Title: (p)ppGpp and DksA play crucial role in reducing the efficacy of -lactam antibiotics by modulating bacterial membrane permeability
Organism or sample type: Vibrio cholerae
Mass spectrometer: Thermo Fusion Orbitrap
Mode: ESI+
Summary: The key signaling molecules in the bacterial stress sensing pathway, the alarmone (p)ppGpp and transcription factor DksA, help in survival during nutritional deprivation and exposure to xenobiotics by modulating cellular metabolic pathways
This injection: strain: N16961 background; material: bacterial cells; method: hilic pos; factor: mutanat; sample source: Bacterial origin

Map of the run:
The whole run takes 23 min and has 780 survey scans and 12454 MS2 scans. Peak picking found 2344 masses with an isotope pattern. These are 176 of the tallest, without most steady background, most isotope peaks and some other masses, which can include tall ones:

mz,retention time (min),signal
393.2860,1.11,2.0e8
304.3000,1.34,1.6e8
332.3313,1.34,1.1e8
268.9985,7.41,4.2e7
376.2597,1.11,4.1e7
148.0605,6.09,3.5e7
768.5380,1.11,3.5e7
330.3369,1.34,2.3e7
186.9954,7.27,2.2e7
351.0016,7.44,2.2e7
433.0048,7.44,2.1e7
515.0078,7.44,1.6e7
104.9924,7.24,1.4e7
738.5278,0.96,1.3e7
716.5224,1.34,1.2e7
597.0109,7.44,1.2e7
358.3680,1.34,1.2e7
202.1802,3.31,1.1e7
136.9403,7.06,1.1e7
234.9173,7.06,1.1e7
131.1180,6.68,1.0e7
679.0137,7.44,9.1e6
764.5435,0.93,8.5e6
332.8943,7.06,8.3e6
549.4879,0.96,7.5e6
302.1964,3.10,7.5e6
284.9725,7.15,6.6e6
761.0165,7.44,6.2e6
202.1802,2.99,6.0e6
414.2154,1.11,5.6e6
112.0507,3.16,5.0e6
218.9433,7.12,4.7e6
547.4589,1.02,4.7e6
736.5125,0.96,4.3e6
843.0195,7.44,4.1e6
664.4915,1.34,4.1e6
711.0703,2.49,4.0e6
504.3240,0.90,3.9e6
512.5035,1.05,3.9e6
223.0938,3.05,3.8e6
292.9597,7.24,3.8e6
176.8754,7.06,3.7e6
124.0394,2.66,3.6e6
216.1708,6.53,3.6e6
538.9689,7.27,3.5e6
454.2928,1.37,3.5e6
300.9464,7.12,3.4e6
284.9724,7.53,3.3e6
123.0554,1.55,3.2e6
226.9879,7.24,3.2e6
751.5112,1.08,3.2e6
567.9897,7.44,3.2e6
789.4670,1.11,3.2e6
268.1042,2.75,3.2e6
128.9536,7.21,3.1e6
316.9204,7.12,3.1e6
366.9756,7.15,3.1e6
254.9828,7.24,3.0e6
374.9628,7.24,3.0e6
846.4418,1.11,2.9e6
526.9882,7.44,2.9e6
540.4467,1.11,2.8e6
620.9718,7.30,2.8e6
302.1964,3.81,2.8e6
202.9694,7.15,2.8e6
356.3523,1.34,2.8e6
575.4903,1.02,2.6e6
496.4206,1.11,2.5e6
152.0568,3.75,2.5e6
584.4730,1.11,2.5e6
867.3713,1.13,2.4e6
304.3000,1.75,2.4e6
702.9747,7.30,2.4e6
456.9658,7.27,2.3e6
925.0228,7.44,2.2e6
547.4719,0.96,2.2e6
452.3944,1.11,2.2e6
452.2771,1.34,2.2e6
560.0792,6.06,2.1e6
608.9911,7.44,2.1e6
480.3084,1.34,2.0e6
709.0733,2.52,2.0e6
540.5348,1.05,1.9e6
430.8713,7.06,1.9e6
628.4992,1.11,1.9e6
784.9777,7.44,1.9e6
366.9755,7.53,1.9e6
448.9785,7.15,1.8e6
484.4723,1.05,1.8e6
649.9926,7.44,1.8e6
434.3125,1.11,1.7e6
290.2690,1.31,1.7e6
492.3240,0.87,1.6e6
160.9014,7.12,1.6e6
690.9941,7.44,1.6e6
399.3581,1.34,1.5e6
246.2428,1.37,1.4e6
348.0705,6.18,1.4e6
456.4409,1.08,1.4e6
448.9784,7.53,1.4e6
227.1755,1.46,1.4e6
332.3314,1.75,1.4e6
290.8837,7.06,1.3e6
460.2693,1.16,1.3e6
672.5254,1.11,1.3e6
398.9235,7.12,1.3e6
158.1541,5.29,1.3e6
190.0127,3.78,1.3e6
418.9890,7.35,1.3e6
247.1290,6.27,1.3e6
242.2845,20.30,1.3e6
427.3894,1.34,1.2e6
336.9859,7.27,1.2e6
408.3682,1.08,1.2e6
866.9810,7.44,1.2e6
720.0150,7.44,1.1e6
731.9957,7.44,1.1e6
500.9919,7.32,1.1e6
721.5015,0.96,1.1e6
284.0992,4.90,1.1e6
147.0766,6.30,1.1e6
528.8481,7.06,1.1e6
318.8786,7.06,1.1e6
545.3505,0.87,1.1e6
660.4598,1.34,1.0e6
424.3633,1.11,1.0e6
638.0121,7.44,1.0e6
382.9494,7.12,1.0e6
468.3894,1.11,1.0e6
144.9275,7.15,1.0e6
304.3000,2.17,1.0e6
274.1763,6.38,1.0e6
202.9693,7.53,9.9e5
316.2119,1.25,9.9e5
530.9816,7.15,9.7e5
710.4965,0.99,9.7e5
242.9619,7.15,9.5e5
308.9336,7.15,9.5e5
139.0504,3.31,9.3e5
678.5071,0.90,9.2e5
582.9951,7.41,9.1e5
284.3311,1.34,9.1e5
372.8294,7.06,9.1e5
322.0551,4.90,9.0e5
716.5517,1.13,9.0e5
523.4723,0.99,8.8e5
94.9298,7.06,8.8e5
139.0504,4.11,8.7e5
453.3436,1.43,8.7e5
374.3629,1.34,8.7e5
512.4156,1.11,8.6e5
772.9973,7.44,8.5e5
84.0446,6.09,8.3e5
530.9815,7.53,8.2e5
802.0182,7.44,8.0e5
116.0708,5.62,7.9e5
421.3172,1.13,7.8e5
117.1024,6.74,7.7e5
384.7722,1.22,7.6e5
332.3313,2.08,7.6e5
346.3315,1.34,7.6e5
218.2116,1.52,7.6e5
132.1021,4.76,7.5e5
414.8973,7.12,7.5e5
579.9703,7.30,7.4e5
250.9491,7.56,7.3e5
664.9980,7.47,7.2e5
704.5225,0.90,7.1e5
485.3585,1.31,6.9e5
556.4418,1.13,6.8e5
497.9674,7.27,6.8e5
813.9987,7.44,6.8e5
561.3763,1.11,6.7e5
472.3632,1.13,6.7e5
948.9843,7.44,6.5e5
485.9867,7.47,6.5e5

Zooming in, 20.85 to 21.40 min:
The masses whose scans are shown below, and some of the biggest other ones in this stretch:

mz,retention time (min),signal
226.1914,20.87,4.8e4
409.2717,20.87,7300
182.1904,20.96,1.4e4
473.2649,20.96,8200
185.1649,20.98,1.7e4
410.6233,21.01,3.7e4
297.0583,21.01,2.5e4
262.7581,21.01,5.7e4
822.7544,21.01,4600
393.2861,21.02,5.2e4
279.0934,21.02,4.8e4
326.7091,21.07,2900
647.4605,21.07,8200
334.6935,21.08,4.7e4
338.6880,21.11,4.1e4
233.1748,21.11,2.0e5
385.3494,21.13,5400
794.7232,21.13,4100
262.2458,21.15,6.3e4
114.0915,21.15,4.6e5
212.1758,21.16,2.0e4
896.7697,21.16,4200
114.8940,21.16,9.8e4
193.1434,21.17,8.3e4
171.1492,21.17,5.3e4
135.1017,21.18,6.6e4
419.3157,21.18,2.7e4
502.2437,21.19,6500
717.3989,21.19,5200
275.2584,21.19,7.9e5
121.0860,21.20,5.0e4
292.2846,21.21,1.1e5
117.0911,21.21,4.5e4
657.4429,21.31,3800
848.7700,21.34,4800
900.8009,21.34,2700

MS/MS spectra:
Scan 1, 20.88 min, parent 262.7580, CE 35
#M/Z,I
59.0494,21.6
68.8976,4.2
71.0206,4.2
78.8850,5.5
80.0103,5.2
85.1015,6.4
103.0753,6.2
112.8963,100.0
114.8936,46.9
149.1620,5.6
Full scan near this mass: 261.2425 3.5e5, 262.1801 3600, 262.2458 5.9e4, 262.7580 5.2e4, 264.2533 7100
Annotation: Likely inorganic or metal-containing ion. A better scan would help confirm this. The spectrum may be mixed.

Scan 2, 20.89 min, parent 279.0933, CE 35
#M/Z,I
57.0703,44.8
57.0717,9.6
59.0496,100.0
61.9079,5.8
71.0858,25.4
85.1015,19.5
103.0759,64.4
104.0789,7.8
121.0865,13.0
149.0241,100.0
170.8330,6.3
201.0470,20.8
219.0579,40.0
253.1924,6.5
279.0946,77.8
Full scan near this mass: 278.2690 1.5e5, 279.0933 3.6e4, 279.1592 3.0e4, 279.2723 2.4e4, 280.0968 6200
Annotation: Ion formula probably C18H16OP+. The spectrum may be mixed.

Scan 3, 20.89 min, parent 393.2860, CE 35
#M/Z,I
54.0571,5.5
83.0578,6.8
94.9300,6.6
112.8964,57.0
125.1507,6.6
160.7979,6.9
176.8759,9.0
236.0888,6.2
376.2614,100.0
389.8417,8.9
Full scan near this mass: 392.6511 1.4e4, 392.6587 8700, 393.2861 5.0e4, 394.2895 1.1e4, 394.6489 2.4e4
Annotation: Tentatively CC(C)(C)C(=O)Nc1cc(NC(=O)C(C)(C)C)cc(NC(=O)C(C)(C)C)c1 (C21H33N3O3, [M+NH4]+). Class: Benzene and substituted derivatives. A better scan would help confirm this.
Ranked candidates for C21H33N3O3 [M+NH4]+:
  CC(C)(C)C(=O)Nc1cc(NC(=O)C(C)(C)C)cc(NC(=O)C(C)(C)C)c1: 0.56
  not listed: 0.44
Assigned peaks:
  376.2614 C21H34N3O3+ (loss of NH3)

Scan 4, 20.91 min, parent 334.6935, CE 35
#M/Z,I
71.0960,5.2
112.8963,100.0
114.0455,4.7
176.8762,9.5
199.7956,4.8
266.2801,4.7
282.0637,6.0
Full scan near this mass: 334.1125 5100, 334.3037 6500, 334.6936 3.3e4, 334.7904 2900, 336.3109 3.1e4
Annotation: Likely inorganic or metal-containing ion.

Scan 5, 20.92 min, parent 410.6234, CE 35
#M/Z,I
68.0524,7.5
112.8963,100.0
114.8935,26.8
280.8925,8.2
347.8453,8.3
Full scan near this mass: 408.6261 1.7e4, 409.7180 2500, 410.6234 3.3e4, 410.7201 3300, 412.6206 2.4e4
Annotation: Likely inorganic or metal-containing ion.

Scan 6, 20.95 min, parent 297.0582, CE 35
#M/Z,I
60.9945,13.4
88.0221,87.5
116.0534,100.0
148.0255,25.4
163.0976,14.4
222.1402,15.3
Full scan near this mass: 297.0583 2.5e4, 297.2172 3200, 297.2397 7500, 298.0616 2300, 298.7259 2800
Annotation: Ion formula probably C9H17N2O5S2+.
Assigned peaks:
  88.0221 C3H6NS+
  116.0534 C5H10NS+ (loss of C4H7NO5S)
  163.0976 C7H15O4+ (loss of C2H2N2OS2)

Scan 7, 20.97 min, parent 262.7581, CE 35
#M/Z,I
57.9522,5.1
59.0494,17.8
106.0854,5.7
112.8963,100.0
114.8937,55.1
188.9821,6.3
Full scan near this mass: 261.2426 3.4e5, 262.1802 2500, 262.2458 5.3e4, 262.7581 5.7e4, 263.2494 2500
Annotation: Likely inorganic or metal-containing ion. A better scan would help confirm this. The spectrum may be mixed.

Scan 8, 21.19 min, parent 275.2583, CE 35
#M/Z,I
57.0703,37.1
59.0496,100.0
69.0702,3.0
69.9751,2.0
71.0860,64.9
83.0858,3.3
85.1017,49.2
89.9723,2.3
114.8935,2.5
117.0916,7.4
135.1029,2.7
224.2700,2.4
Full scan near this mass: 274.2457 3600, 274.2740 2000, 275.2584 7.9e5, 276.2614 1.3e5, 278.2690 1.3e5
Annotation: Ion C16H35O3+, likely [M+H]+ of C16H34O3; structure open.
Ranked candidates for C16H34O3 [M+H]+:
  1-(1-decoxypropan-2-yloxy)propan-2-ol, CCCCCCCCCCOCC(C)OCC(C)O: 0.11
  CC(C)CCCC(C)CCOCC(C)OCC(C)O (in silico): 0.08
  not listed: 0.81
Assigned peaks:
  57.0703 C4H9+
  59.0496 C3H7O+
  71.0860 C5H11+
  85.1017 C6H13+ (loss of C10H22O3)
  117.0916 C6H13O2+ (loss of C10H22O)

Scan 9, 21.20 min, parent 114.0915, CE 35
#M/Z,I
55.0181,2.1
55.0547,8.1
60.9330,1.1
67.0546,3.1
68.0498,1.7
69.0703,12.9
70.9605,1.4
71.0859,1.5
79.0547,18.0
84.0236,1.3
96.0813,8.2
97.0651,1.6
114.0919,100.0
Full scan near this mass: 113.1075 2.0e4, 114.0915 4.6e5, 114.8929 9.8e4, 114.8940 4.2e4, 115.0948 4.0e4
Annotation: Ion formula C6H12NO+; adduct and structure open.
Assigned peaks:
  55.0181 C3H3O+ (loss of C3H9N)
  55.0547 C4H7+ (loss of C2H5NO)
  67.0546 C5H7+ (loss of CH5NO)
  68.0498 C4H6N+ (loss of C2H6O)
  69.0703 C5H9+ (loss of CH3NO)
  71.0859 C5H11+ (loss of HNCO)
  79.0547 C6H7+ (loss of H2O + NH3)
  96.0813 C6H10N+ (loss of H2O)
  97.0651 C6H9O+ (loss of NH3)
  114.0919 precursor

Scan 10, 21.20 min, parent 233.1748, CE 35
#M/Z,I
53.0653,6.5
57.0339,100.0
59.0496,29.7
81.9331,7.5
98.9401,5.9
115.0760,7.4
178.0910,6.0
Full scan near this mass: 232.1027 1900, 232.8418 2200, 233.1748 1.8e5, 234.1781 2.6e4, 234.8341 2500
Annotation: Ion formula C12H25O4+; adduct and structure open.
Ranked candidates:
  C=CCOCC(C)OCC(C)OCC(C)O as [M+H]+: 0.05
  Tetrapropylene glycol, CC(O)COC(C)COC(C)COC(C)CO as [M+H-H2O]+: 0.05
  not listed: 0.90
Assigned peaks:
  57.0339 C3H5O+ (loss of C9H20O3)
  59.0496 C3H7O+ (loss of C9H18O3)
  115.0760 C6H11O2+ (loss of C6H14O2)

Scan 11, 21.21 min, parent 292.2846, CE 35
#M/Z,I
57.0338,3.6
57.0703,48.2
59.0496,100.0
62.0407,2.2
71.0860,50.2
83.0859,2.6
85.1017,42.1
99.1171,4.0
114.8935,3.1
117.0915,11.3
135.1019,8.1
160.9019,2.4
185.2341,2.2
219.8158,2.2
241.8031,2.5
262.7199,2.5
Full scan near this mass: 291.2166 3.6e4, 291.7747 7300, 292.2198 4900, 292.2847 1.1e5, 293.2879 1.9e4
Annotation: Ion C16H38NO3+, likely [M+NH4]+ of C16H34O3; structure open.
Assigned peaks:
  57.0703 C4H9+
  59.0496 C3H7O+
  71.0860 C5H11+
  85.1017 C6H13+
  117.0915 C6H13O2+
  135.1019 C6H15O3+ (loss of C10H23N)

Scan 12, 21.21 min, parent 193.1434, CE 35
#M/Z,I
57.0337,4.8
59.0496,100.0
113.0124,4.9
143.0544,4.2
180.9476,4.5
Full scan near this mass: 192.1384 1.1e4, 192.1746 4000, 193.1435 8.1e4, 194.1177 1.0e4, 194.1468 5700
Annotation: Ion formula C9H21O4+; adduct and structure open.
Assigned peaks:
  57.0337 C3H5O+
  59.0496 C3H7O+ (loss of C6H14O3)

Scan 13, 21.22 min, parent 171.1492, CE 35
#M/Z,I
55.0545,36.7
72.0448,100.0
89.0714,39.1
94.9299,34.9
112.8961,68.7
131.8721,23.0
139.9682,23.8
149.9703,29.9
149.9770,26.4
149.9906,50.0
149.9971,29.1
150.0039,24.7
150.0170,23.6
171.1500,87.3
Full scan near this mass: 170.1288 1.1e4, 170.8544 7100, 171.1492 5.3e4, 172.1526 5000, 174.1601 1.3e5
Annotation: Ion C9H19N2O+, likely [M+H]+ of C9H18N2O; structure open. Some main peaks are unassigned, so the spectrum may be mixed.

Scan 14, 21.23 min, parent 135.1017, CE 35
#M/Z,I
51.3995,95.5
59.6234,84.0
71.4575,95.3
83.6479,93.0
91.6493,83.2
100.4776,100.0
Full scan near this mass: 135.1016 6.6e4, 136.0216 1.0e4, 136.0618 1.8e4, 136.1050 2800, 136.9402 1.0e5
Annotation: Ion formula C6H15O3+; adduct and structure open. A better scan would help confirm this. Some main peaks are unassigned, so the spectrum may be mixed.

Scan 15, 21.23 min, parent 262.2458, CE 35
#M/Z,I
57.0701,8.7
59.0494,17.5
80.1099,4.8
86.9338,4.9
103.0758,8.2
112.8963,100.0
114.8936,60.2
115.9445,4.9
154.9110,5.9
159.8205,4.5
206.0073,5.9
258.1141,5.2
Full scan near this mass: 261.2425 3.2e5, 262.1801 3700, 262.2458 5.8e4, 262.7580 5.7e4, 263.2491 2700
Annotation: Ion formula C15H33O3+; adduct and structure open. What was isolated is the M+1 isotope of that ion. The spectrum may be mixed.

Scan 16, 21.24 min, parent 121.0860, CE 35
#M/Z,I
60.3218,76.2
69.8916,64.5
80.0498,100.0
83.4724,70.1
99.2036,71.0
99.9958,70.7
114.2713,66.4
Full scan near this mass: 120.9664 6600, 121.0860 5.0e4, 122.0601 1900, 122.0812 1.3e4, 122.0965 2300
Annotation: Ion formula probably C5H13O3+. Some main peaks are unassigned, so the spectrum may be mixed.

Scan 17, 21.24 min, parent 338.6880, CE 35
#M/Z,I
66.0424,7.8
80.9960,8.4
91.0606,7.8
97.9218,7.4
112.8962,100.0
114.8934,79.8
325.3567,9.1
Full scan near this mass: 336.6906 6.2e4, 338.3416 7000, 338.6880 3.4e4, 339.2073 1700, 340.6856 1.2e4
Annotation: Likely inorganic or metal-containing ion.

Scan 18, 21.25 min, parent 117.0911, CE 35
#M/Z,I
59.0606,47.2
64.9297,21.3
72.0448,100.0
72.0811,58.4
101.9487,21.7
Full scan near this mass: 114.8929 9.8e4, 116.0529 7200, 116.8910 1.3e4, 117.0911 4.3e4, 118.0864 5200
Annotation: Ion formula C6H13O2+; adduct and structure open. Some main peaks are unassigned, so the spectrum may be mixed.

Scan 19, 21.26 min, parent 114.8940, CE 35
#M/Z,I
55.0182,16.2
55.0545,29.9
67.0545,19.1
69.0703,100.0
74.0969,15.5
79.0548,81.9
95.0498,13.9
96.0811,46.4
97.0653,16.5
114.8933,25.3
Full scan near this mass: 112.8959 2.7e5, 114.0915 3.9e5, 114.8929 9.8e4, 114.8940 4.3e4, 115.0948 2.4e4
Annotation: Unknown.

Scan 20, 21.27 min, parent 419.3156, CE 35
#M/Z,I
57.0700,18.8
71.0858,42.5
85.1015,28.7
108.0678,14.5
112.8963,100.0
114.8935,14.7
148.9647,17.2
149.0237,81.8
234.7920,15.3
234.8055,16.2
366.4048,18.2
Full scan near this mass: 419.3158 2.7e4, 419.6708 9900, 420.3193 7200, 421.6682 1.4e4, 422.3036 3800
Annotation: Ion formula C26H43O4+; adduct and structure open. A better scan would help confirm this. Some main peaks are unassigned, so the spectrum may be mixed.

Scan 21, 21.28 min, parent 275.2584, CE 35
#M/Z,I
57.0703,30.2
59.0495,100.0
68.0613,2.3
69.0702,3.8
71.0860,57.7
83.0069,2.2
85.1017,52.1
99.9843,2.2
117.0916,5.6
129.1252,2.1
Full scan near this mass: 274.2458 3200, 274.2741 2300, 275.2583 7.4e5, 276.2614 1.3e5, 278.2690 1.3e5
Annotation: Ion C16H35O3+, likely [M+H]+ of C16H34O3; structure open.
Ranked candidates for C16H34O3 [M+H]+:
  1-(1-decoxypropan-2-yloxy)propan-2-ol, CCCCCCCCCCOCC(C)OCC(C)O: 0.11
  CC(C)CCCC(C)CCOCC(C)OCC(C)O (in silico): 0.08
  not listed: 0.81
Assigned peaks:
  57.0703 C4H9+
  59.0495 C3H7O+
  71.0860 C5H11+
  85.1017 C6H13+ (loss of C10H22O3)
  117.0916 C6H13O2+ (loss of C10H22O)

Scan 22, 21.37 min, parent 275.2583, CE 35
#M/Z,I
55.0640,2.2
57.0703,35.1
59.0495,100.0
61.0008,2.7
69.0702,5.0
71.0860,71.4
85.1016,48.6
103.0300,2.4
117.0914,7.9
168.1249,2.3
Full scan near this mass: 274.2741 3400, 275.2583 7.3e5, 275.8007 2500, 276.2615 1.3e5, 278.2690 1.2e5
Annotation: Ion C16H35O3+, likely [M+H]+ of C16H34O3; structure open.
Ranked candidates for C16H34O3 [M+H]+:
  1-(1-decoxypropan-2-yloxy)propan-2-ol, CCCCCCCCCCOCC(C)OCC(C)O: 0.11
  CC(C)CCCC(C)CCOCC(C)OCC(C)O (in silico): 0.08
  not listed: 0.81
Assigned peaks:
  57.0703 C4H9+
  59.0495 C3H7O+
  69.0702 C5H9+
  71.0860 C5H11+
  85.1016 C6H13+ (loss of C10H22O3)
  117.0914 C6H13O2+ (loss of C10H22O)

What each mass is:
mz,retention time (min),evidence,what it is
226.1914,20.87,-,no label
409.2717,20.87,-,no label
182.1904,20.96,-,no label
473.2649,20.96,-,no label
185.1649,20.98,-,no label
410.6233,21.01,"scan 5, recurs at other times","probably an inorganic or metal-containing ion (perhaps background, or a peak's tail)"
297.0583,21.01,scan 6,tentatively C9H17N2O5S2+
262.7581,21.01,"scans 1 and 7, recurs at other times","probably an inorganic or metal-containing ion (perhaps background, or a peak's tail)"
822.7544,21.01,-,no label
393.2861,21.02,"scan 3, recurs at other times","tentatively CC(C)(C)C(=O)Nc1cc(NC(=O)C(C)(C)C)cc(NC(=O)C(C)(C)C)c1, C21H33N3O3 [M+NH4]+, usually a lab contaminant (perhaps background, or a peak's tail)"
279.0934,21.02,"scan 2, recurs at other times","tentatively C18H16OP+ (the spectrum may be mixed) (perhaps background, or a peak's tail)"
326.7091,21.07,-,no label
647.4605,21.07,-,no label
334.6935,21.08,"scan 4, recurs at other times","probably an inorganic or metal-containing ion (perhaps background, or a peak's tail)"
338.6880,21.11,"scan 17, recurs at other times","probably an inorganic or metal-containing ion (perhaps background, or a peak's tail)"
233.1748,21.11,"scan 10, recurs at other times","C12H25O4+ (perhaps background, or a peak's tail)"
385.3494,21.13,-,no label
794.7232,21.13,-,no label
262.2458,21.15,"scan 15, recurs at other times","perhaps an isotope peak of C15H33O3+ (perhaps background, or a peak's tail)"
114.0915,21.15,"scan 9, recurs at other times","C6H12NO+ (perhaps background, or a peak's tail)"
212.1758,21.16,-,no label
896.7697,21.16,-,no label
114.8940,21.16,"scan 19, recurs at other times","no label (perhaps background, or a peak's tail)"
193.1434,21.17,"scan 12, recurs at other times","C9H21O4+ (perhaps background, or a peak's tail)"
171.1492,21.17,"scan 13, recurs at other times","probably C9H18N2O [M+H]+ (the spectrum may be mixed) (perhaps background, or a peak's tail)"
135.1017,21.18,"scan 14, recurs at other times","probably C6H15O3+ (the spectrum may be mixed) (perhaps background, or a peak's tail)"
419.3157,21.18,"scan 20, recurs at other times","probably C26H43O4+ (the spectrum may be mixed) (perhaps background, or a peak's tail)"
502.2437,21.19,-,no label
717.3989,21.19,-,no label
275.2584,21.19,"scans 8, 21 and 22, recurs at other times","probably C16H34O3 [M+H]+ (perhaps background, or a peak's tail)"
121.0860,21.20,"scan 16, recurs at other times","tentatively C5H13O3+ (the spectrum may be mixed) (perhaps background, or a peak's tail)"
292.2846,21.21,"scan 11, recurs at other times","probably C16H34O3 [M+NH4]+ (perhaps background, or a peak's tail)"
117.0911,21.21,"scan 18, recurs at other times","probably C6H13O2+ (the spectrum may be mixed) (perhaps background, or a peak's tail)"
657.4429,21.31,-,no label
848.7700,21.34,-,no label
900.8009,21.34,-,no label